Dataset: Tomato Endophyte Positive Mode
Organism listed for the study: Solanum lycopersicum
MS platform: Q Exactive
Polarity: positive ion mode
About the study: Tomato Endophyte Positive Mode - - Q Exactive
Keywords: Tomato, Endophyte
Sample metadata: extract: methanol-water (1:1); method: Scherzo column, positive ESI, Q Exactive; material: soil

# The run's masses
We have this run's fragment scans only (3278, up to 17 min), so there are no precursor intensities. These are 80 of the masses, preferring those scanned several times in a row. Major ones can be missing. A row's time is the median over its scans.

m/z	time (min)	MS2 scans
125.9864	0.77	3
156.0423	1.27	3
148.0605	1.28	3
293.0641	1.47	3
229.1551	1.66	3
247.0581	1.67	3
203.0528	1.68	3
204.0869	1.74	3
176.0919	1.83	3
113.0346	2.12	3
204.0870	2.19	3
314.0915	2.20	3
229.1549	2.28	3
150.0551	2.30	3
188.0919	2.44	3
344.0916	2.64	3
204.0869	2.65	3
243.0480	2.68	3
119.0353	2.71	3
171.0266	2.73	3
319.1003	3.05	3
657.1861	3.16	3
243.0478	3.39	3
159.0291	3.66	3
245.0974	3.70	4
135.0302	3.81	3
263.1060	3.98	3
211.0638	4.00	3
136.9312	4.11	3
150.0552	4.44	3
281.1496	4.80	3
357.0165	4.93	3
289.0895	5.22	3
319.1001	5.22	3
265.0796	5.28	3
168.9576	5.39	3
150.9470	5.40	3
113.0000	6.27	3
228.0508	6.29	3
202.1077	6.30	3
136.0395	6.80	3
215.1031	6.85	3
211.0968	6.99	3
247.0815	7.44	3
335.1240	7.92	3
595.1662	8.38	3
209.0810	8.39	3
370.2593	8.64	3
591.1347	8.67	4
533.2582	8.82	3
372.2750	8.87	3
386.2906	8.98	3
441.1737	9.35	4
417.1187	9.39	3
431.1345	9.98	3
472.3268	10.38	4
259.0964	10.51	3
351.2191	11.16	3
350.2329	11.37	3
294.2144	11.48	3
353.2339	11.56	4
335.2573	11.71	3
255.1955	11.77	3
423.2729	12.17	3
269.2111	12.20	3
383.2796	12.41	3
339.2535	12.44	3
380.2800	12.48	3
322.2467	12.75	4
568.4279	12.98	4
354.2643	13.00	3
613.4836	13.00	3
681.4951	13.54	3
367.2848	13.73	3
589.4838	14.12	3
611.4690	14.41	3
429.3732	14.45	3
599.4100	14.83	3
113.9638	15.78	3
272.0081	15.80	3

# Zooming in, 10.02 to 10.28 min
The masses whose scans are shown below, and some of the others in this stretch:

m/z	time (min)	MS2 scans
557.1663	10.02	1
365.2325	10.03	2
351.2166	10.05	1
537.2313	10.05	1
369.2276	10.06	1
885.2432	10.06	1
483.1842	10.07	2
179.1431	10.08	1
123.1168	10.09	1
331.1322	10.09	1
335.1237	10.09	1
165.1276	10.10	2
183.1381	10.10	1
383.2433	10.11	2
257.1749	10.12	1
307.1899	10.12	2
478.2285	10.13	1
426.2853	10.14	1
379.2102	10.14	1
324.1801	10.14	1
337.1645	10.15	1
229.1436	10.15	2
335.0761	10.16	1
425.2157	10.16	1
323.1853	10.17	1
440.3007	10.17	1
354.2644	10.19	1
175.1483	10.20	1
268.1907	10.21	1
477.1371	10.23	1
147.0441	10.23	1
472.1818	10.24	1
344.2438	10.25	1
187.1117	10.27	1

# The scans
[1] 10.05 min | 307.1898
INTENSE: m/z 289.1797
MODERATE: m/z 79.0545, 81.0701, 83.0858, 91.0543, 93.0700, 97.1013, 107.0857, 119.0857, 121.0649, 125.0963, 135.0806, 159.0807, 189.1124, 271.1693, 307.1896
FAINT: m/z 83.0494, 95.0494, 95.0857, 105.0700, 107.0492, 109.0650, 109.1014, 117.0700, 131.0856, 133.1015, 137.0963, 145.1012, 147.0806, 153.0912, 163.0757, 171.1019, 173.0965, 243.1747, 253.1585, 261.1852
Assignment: Tentatively the lipid FA 18:5;O2 (C18H26O4, [M+H]+).
Assigned peaks:
m/z 307.1896 C18H27O4+ (precursor)
m/z 289.1797 C18H25O3+ loss of H2O
m/z 271.1693 C18H23O2+ loss of 2 H2O
m/z 261.1852 C17H25O2+ loss of CH2O2
m/z 243.1747 C17H23O+ loss of CH2O2 + H2O
m/z 189.1124 C9H17O4+
m/z 173.0965 C12H13O+
m/z 171.1019 C9H15O3+
m/z 159.0807 C11H11O+
m/z 153.0912 C9H13O2+
m/z 145.1012 C11H13+
m/z 137.0963 C9H13O+
m/z 135.0806 C9H11O+
m/z 133.1015 C10H13+
m/z 131.0856 C10H11+
m/z 125.0963 C8H13O+
m/z 121.0649 C8H9O+
m/z 119.0857 C9H11+
m/z 117.0700 C9H9+
m/z 109.1014 C8H13+
m/z 109.0650 C7H9O+
m/z 107.0857 C8H11+
m/z 107.0492 C7H7O+
m/z 105.0700 C8H9+
m/z 97.1013 C7H13+
m/z 95.0857 C7H11+
m/z 95.0494 C6H7O+
m/z 93.0700 C7H9+
m/z 91.0543 C7H7+
m/z 83.0858 C6H11+
m/z 83.0494 C5H7O+
m/z 81.0701 C6H9+
m/z 79.0545 C6H7+

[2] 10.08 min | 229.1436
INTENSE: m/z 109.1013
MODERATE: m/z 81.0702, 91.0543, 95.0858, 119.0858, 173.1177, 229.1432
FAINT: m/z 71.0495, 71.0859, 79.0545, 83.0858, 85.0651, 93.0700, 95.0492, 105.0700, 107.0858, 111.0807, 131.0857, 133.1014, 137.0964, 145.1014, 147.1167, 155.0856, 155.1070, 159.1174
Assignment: Likely formula C12H20O4 ([M+H]+, ion C12H21O4+).
Assigned peaks:
m/z 229.1432 C12H21O4+ (precursor)
m/z 173.1177 C9H17O3+ loss of C3H4O
m/z 155.1070 C9H15O2+ loss of C3H6O2
m/z 147.1167 C11H15+
m/z 145.1014 C11H13+
m/z 137.0964 C9H13O+ loss of C3H8O3
m/z 119.0858 C9H11+
m/z 111.0807 C7H11O+
m/z 109.1013 C8H13+
m/z 107.0858 C8H11+
m/z 105.0700 C8H9+
m/z 95.0858 C7H11+
m/z 93.0700 C7H9+
m/z 91.0543 C7H7+
m/z 85.0651 C5H9O+
m/z 83.0858 C6H11+
m/z 81.0702 C6H9+
m/z 79.0545 C6H7+

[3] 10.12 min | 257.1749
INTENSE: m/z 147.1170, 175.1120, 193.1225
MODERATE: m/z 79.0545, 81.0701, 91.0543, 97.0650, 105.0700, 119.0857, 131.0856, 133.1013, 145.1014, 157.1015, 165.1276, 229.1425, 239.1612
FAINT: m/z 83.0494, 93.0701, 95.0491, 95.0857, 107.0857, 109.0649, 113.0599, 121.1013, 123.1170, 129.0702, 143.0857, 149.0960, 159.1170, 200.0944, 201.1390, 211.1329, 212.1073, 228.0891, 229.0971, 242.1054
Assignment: Composition C14H25O4+; not identified further.
Assigned peaks:
m/z 211.1329 C12H19O3+ loss of C2H6O
m/z 193.1225 C12H17O2+
m/z 175.1120 C12H15O+
m/z 165.1276 C11H17O+ loss of C3H8O3
m/z 159.1170 C12H15+
m/z 157.1015 C12H13+
m/z 147.1170 C11H15+
m/z 145.1014 C11H13+
m/z 143.0857 C11H11+
m/z 133.1013 C10H13+
m/z 131.0856 C10H11+
m/z 129.0702 C10H9+
m/z 123.1170 C9H15+
m/z 121.1013 C9H13+
m/z 119.0857 C9H11+
m/z 113.0599 C6H9O2+
m/z 109.0649 C7H9O+
m/z 107.0857 C8H11+
m/z 105.0700 C8H9+
m/z 97.0650 C6H9O+
m/z 95.0857 C7H11+
m/z 95.0491 C6H7O+
m/z 93.0701 C7H9+
m/z 91.0543 C7H7+
m/z 81.0701 C6H9+
m/z 79.0545 C6H7+

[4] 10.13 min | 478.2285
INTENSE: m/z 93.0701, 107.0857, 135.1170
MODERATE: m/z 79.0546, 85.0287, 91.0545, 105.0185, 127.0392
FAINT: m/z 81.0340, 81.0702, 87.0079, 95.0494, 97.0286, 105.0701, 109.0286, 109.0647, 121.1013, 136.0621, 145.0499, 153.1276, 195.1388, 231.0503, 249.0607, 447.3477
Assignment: Likely formula C21H32O11 ([M+NH4]+, ion C21H36NO11+). This scan alone may not settle the call.
Assigned peaks:
m/z 231.0503 C9H11O7+
m/z 153.1276 C10H17O+
m/z 145.0499 C6H9O4+
m/z 135.1170 C10H15+
m/z 127.0392 C6H7O3+
m/z 121.1013 C9H13+
m/z 107.0857 C8H11+
m/z 105.0701 C8H9+
m/z 105.0185 C3H5O4+
m/z 97.0286 C5H5O2+
m/z 95.0494 C6H7O+
m/z 93.0701 C7H9+
m/z 91.0545 C7H7+
m/z 87.0079 C3H3O3+
m/z 85.0287 C4H5O2+
m/z 81.0702 C6H9+
m/z 79.0546 C6H7+

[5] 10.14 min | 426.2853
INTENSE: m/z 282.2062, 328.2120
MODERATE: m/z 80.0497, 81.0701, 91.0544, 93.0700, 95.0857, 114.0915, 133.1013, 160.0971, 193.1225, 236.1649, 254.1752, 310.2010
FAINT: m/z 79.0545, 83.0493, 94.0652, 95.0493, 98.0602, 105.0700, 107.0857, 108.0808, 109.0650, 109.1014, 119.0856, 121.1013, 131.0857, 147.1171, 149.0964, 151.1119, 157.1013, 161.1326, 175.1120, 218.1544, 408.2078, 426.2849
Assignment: Likely formula C23H39NO6 ([M+H]+, ion C23H40NO6+).
Assigned peaks:
m/z 426.2849 C23H40NO6+ (precursor)
m/z 328.2120 C17H30NO5+ loss of C6H10O
m/z 310.2010 C17H28NO4+
m/z 282.2062 C16H28NO3+
m/z 254.1752 C14H24NO3+
m/z 236.1649 C14H22NO2+
m/z 218.1544 C14H20NO+
m/z 193.1225 C12H17O2+
m/z 175.1120 C12H15O+
m/z 161.1326 C12H17+
m/z 160.0971 C7H14NO3+
m/z 157.1013 C12H13+
m/z 151.1119 C10H15O+
m/z 149.0964 C10H13O+
m/z 147.1171 C11H15+
m/z 133.1013 C10H13+
m/z 131.0857 C10H11+
m/z 121.1013 C9H13+
m/z 119.0856 C9H11+
m/z 114.0915 C6H12NO+
m/z 109.1014 C8H13+
m/z 109.0650 C7H9O+
m/z 108.0808 C7H10N+
m/z 107.0857 C8H11+
m/z 105.0700 C8H9+
m/z 98.0602 C5H8NO+
m/z 95.0857 C7H11+
m/z 95.0493 C6H7O+
m/z 94.0652 C6H8N+
m/z 93.0700 C7H9+
m/z 91.0544 C7H7+
m/z 83.0493 C5H7O+
m/z 81.0701 C6H9+
m/z 80.0497 C5H6N+
m/z 79.0545 C6H7+

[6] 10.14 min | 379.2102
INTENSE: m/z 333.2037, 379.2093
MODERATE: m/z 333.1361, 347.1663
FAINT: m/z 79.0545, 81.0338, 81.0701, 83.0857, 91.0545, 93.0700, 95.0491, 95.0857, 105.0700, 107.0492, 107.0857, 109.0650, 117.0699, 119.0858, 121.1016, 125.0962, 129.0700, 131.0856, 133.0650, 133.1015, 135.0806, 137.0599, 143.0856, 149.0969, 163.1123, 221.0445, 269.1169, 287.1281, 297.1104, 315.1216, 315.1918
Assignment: Likely formula C19H32O6 ([M+Na]+, ion C19H32NaO6+). This scan alone may not settle the call.
Assigned peaks:
m/z 379.2093 C19H32NaO6+ (precursor)
m/z 333.2037 C18H30NaO4+ loss of CH2O2
m/z 137.0599 C8H9O2+
m/z 135.0806 C9H11O+
m/z 131.0856 C10H11+
m/z 119.0858 C9H11+
m/z 117.0699 C9H9+
m/z 109.0650 C7H9O+
m/z 107.0857 C8H11+
m/z 107.0492 C7H7O+
m/z 105.0700 C8H9+
m/z 95.0857 C7H11+
m/z 95.0491 C6H7O+
m/z 93.0700 C7H9+
m/z 91.0545 C7H7+
m/z 81.0701 C6H9+
m/z 79.0545 C6H7+

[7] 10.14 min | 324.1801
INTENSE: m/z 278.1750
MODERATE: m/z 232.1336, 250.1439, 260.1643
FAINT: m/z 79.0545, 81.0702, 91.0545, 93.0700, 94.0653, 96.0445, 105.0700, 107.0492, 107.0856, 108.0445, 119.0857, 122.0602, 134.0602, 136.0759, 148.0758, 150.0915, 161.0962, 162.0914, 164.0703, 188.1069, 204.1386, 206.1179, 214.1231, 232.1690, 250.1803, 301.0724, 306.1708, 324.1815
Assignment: Likely formula C17H25NO5 ([M+H]+, ion C17H26NO5+).
Assigned peaks:
m/z 324.1815 C17H26NO5+ (precursor)
m/z 306.1708 C17H24NO4+ loss of H2O
m/z 278.1750 C16H24NO3+ loss of CH2O2
m/z 260.1643 C16H22NO2+ loss of CH2O2 + H2O
m/z 250.1803 C15H24NO2+ loss of C2H2O3
m/z 250.1439 C14H20NO3+ loss of C3H6O2
m/z 232.1690 C15H22NO+ loss of C2H4O4
m/z 232.1336 C14H18NO2+ loss of C3H8O3
m/z 204.1386 C13H18NO+
m/z 150.0915 C9H12NO+
m/z 148.0758 C9H10NO+
m/z 136.0759 C8H10NO+
m/z 122.0602 C7H8NO+
m/z 108.0445 C6H6NO+

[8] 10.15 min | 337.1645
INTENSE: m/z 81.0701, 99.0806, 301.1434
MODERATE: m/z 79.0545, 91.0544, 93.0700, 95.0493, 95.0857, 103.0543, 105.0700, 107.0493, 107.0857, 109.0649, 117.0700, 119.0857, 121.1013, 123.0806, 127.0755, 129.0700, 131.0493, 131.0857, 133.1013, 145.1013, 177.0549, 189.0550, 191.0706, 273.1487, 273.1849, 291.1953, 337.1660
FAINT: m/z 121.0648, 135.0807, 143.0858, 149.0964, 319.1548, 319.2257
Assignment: Likely formula C18H24O6 ([M+H]+, ion C18H25O6+).
Assigned peaks:
m/z 337.1660 C18H25O6+ (precursor)
m/z 319.1548 C18H23O5+ loss of H2O
m/z 301.1434 C18H21O4+ loss of 2 H2O
m/z 273.1487 C17H21O3+ loss of CH2O2 + H2O
m/z 191.0706 C11H11O3+
m/z 189.0550 C11H9O3+
m/z 177.0549 C10H9O3+
m/z 149.0964 C10H13O+
m/z 145.1013 C11H13+
m/z 143.0858 C11H11+
m/z 135.0807 C9H11O+
m/z 133.1013 C10H13+
m/z 131.0857 C10H11+
m/z 131.0493 C9H7O+
m/z 129.0700 C10H9+
m/z 127.0755 C7H11O2+
m/z 123.0806 C8H11O+
m/z 121.1013 C9H13+
m/z 121.0648 C8H9O+
m/z 119.0857 C9H11+
m/z 117.0700 C9H9+
m/z 109.0649 C7H9O+
m/z 107.0857 C8H11+
m/z 107.0493 C7H7O+
m/z 105.0700 C8H9+
m/z 103.0543 C8H7+
m/z 99.0806 C6H11O+
m/z 95.0857 C7H11+
m/z 95.0493 C6H7O+
m/z 93.0700 C7H9+
m/z 91.0544 C7H7+
m/z 81.0701 C6H9+
m/z 79.0545 C6H7+

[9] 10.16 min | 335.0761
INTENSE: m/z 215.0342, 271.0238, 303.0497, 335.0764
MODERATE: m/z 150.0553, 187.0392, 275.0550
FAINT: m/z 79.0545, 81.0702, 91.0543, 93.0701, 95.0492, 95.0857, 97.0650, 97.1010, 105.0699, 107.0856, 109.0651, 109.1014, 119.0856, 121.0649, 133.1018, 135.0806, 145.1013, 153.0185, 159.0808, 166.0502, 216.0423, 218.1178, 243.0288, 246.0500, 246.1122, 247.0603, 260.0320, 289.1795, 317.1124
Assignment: Likely formula C16H14O8 ([M+H]+, ion C16H15O8+).
Assigned peaks:
m/z 335.0764 C16H15O8+ (precursor)
m/z 303.0497 C15H11O7+ loss of CH4O
m/z 275.0550 C14H11O6+ loss of C2H4O2
m/z 247.0603 C13H11O5+ loss of C3H4O3
m/z 243.0288 C13H7O5+ loss of C3H8O3
m/z 215.0342 C12H7O4+
m/z 187.0392 C11H7O3+
m/z 153.0185 C7H5O4+
m/z 121.0649 C8H9O+
m/z 107.0856 C8H11+
m/z 105.0699 C8H9+
m/z 97.0650 C6H9O+
m/z 95.0492 C6H7O+
m/z 93.0701 C7H9+
m/z 81.0702 C6H9+
m/z 79.0545 C6H7+

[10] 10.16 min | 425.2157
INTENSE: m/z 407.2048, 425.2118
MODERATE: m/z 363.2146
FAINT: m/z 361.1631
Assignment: Precursor loses H2O to 407.2048. No confident formula. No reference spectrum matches.

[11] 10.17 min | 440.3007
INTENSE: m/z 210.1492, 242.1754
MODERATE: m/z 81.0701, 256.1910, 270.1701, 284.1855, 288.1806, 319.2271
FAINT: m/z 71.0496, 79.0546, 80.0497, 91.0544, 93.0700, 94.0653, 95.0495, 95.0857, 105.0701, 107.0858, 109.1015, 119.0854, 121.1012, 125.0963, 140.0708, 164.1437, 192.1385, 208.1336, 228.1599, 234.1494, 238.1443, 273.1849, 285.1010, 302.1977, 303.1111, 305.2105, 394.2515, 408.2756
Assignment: Ion formula probably C24H42NO6+.
Assigned peaks:
m/z 319.2271 C20H31O3+
m/z 305.2105 C19H29O3+
m/z 302.1977 C15H28NO5+
m/z 288.1806 C14H26NO5+
m/z 284.1855 C15H26NO4+
m/z 270.1701 C14H24NO4+
m/z 256.1910 C14H26NO3+
m/z 242.1754 C13H24NO3+
m/z 238.1443 C13H20NO3+
m/z 234.1494 C14H20NO2+
m/z 228.1599 C12H22NO3+
m/z 210.1492 C12H20NO2+
m/z 208.1336 C12H18NO2+
m/z 192.1385 C12H18NO+
m/z 164.1437 C11H18N+
m/z 125.0963 C8H13O+
m/z 119.0854 C9H11+
m/z 107.0858 C8H11+
m/z 95.0857 C7H11+
m/z 94.0653 C6H8N+
m/z 93.0700 C7H9+
m/z 91.0544 C7H7+
m/z 81.0701 C6H9+
m/z 80.0497 C5H6N+
m/z 79.0546 C6H7+
m/z 71.0496 C4H7O+

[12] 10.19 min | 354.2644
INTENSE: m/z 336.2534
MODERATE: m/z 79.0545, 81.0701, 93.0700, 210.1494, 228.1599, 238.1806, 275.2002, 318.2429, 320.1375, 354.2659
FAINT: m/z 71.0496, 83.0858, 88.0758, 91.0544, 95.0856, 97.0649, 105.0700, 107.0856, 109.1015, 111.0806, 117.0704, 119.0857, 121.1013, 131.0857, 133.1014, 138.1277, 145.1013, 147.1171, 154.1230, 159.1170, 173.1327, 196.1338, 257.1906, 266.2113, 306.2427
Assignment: Likely formula C20H35NO4 ([M+H]+, ion C20H36NO4+).
Assigned peaks:
m/z 354.2659 C20H36NO4+ (precursor)
m/z 336.2534 C20H34NO3+ loss of H2O
m/z 318.2429 C20H32NO2+ loss of 2 H2O
m/z 306.2427 C19H32NO2+ loss of CH4O2
m/z 275.2002 C18H27O2+
m/z 266.2113 C16H28NO2+ loss of C4H8O2
m/z 257.1906 C18H25O+
m/z 238.1806 C14H24NO2+
m/z 228.1599 C12H22NO3+
m/z 210.1494 C12H20NO2+
m/z 173.1327 C13H17+
m/z 159.1170 C12H15+
m/z 147.1171 C11H15+
m/z 145.1013 C11H13+
m/z 138.1277 C9H16N+
m/z 133.1014 C10H13+
m/z 131.0857 C10H11+
m/z 121.1013 C9H13+
m/z 119.0857 C9H11+
m/z 111.0806 C7H11O+
m/z 109.1015 C8H13+
m/z 107.0856 C8H11+
m/z 105.0700 C8H9+
m/z 95.0856 C7H11+
m/z 93.0700 C7H9+
m/z 91.0544 C7H7+
m/z 88.0758 C4H10NO+
m/z 81.0701 C6H9+
m/z 79.0545 C6H7+
m/z 71.0496 C4H7O+

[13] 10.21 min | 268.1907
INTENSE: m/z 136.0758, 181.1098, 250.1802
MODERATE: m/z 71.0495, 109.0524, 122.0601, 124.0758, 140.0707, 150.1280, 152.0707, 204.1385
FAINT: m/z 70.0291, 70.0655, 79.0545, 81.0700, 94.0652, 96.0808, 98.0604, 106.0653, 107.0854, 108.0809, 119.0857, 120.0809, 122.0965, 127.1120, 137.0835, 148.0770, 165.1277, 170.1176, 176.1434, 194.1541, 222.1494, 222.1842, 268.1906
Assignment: Likely formula C15H25NO3 ([M+H]+, ion C15H26NO3+).
Assigned peaks:
m/z 268.1906 C15H26NO3+ (precursor)
m/z 250.1802 C15H24NO2+ loss of H2O
m/z 222.1494 C13H20NO2+ loss of C2H6O
m/z 204.1385 C13H18NO+
m/z 194.1541 C12H20NO+ loss of C3H6O2
m/z 181.1098 C10H15NO2+•
m/z 176.1434 C12H18N+ loss of C3H8O3
m/z 152.0707 C8H10NO2+
m/z 150.1280 C10H16N+
m/z 140.0707 C7H10NO2+
m/z 136.0758 C8H10NO+
m/z 124.0758 C7H10NO+
m/z 122.0601 C7H8NO+
m/z 109.0524 C6H7NO+•
m/z 81.0700 C6H9+
m/z 71.0495 C4H7O+

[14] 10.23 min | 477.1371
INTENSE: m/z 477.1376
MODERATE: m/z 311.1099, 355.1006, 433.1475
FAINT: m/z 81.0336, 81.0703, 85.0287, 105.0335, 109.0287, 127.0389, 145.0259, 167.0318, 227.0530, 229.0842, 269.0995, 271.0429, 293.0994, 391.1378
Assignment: Likely formula C21H26O11 ([M+Na]+, ion C21H26NaO11+).
Assigned peaks:
m/z 477.1376 C21H26NaO11+ (precursor)
m/z 433.1475 C20H26NaO9+ loss of CO2
m/z 391.1378 C18H24NaO8+ loss of C3H2O3
m/z 355.1006 C14H20NaO9+
m/z 311.1099 C13H20NaO7+
m/z 271.0429 C9H12NaO8+
m/z 269.0995 C11H18NaO6+
m/z 229.0842 C12H14NaO3+
m/z 227.0530 C8H12NaO6+
Structure candidates for C21H26O11 [M+Na]+, most likely first:
CC(=CCOC(=O)c1ccccc1)COC1OC(COC(=O)CC(=O)O)C(O)C(O)C1O (in silico) 15%
not listed 85%

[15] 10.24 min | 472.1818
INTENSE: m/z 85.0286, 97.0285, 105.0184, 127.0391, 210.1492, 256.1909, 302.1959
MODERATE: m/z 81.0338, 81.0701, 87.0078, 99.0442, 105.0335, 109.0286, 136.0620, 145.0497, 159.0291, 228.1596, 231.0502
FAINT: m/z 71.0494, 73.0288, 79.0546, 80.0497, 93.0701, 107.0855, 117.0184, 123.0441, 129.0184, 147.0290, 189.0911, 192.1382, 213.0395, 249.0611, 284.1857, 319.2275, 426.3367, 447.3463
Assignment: Comes out with scan 14, and together they fit one molecule, C21H26O11, as [M+Na]+ there and [M+NH4]+ here. So this ion is probably C21H30NO11+.
Assigned peaks:
m/z 284.1857 C15H26NO4+
m/z 256.1909 C14H26NO3+
m/z 231.0502 C9H11O7+
m/z 228.1596 C12H22NO3+
m/z 213.0395 C9H9O6+
m/z 210.1492 C12H20NO2+
m/z 192.1382 C12H18NO+
m/z 189.0911 C12H13O2+
m/z 159.0291 C6H7O5+
m/z 145.0497 C6H9O4+
m/z 129.0184 C5H5O4+
m/z 127.0391 C6H7O3+
m/z 117.0184 C4H5O4+
m/z 109.0286 C6H5O2+
m/z 105.0335 C7H5O+
m/z 105.0184 C3H5O4+
m/z 99.0442 C5H7O2+
m/z 97.0285 C5H5O2+
m/z 93.0701 C7H9+
m/z 87.0078 C3H3O3+
m/z 85.0286 C4H5O2+
m/z 81.0701 C6H9+
m/z 81.0338 C5H5O+
m/z 79.0546 C6H7+
m/z 73.0288 C3H5O2+
m/z 71.0494 C4H7O+

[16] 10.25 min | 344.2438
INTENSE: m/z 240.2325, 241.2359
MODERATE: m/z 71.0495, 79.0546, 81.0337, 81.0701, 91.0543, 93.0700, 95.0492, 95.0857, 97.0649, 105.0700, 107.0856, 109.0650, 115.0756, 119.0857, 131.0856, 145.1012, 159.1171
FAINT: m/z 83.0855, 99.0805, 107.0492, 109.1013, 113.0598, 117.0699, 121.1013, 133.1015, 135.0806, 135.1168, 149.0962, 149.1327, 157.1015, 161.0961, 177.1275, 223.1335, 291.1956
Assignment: Composition C18H34NO5+; not identified further.
Assigned peaks:
m/z 291.1956 C18H27O3+ loss of 2 H2O + NH3
m/z 240.2325 C15H30NO+
m/z 177.1275 C12H17O+
m/z 161.0961 C11H13O+
m/z 159.1171 C12H15+
m/z 157.1015 C12H13+
m/z 149.1327 C11H17+
m/z 149.0962 C10H13O+
m/z 145.1012 C11H13+
m/z 135.1168 C10H15+
m/z 135.0806 C9H11O+
m/z 133.1015 C10H13+
m/z 131.0856 C10H11+
m/z 121.1013 C9H13+
m/z 119.0857 C9H11+
m/z 117.0699 C9H9+
m/z 115.0756 C6H11O2+
m/z 113.0598 C6H9O2+
m/z 109.1013 C8H13+
m/z 109.0650 C7H9O+
m/z 107.0856 C8H11+
m/z 107.0492 C7H7O+
m/z 105.0700 C8H9+
m/z 99.0805 C6H11O+
m/z 97.0649 C6H9O+
m/z 95.0857 C7H11+
m/z 95.0492 C6H7O+
m/z 93.0700 C7H9+
m/z 91.0543 C7H7+
m/z 83.0855 C6H11+
m/z 81.0701 C6H9+
m/z 81.0337 C5H5O+
m/z 79.0546 C6H7+
m/z 71.0495 C4H7O+

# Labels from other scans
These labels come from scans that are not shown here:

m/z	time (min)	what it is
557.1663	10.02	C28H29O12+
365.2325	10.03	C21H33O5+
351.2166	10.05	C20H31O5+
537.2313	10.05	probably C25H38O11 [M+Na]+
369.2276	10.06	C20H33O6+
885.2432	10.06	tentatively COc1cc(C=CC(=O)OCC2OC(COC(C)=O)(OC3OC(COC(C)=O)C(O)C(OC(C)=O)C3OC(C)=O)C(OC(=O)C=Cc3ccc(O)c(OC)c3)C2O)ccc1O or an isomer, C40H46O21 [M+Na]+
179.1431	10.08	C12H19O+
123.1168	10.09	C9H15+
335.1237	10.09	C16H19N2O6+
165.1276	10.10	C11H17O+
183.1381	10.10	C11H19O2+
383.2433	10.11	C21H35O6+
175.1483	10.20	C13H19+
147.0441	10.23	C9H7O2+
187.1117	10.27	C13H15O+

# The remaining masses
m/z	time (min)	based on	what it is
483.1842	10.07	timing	probably [M+Na]+ of the molecule that gives 478.2285 (C21H32O11)
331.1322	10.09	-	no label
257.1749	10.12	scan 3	C14H25O4+
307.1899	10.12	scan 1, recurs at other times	tentatively FA 18:5;O2, C18H26O4 [M+H]+ (perhaps background, or a peak's tail)
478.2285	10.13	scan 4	probably C21H32O11 [M+NH4]+
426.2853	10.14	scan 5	probably C23H39NO6 [M+H]+
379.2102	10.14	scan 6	probably C19H32O6 [M+Na]+
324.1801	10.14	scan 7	probably C17H25NO5 [M+H]+
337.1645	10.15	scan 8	probably C18H24O6 [M+H]+
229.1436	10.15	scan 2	probably C12H20O4 [M+H]+
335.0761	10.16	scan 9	probably C16H14O8 [M+H]+
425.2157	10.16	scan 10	no label
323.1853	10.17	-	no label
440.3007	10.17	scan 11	tentatively C24H42NO6+
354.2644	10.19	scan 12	probably C20H35NO4 [M+H]+
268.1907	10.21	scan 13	probably C15H25NO3 [M+H]+
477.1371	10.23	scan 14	probably C21H26O11 [M+Na]+
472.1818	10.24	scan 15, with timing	probably [M+NH4]+ of the molecule that gives 477.1371 (C21H26O11)
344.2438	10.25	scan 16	C18H34NO5+

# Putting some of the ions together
- At 10.13 min, 2 masses probably come from one molecule, C21H32O11: 478.2285 [M+NH4]+ and 483.1842 [M+Na]+.
- At 10.23 min, 2 masses probably come from one molecule, C21H26O11: 477.1371 [M+Na]+ and 472.1818 [M+NH4]+.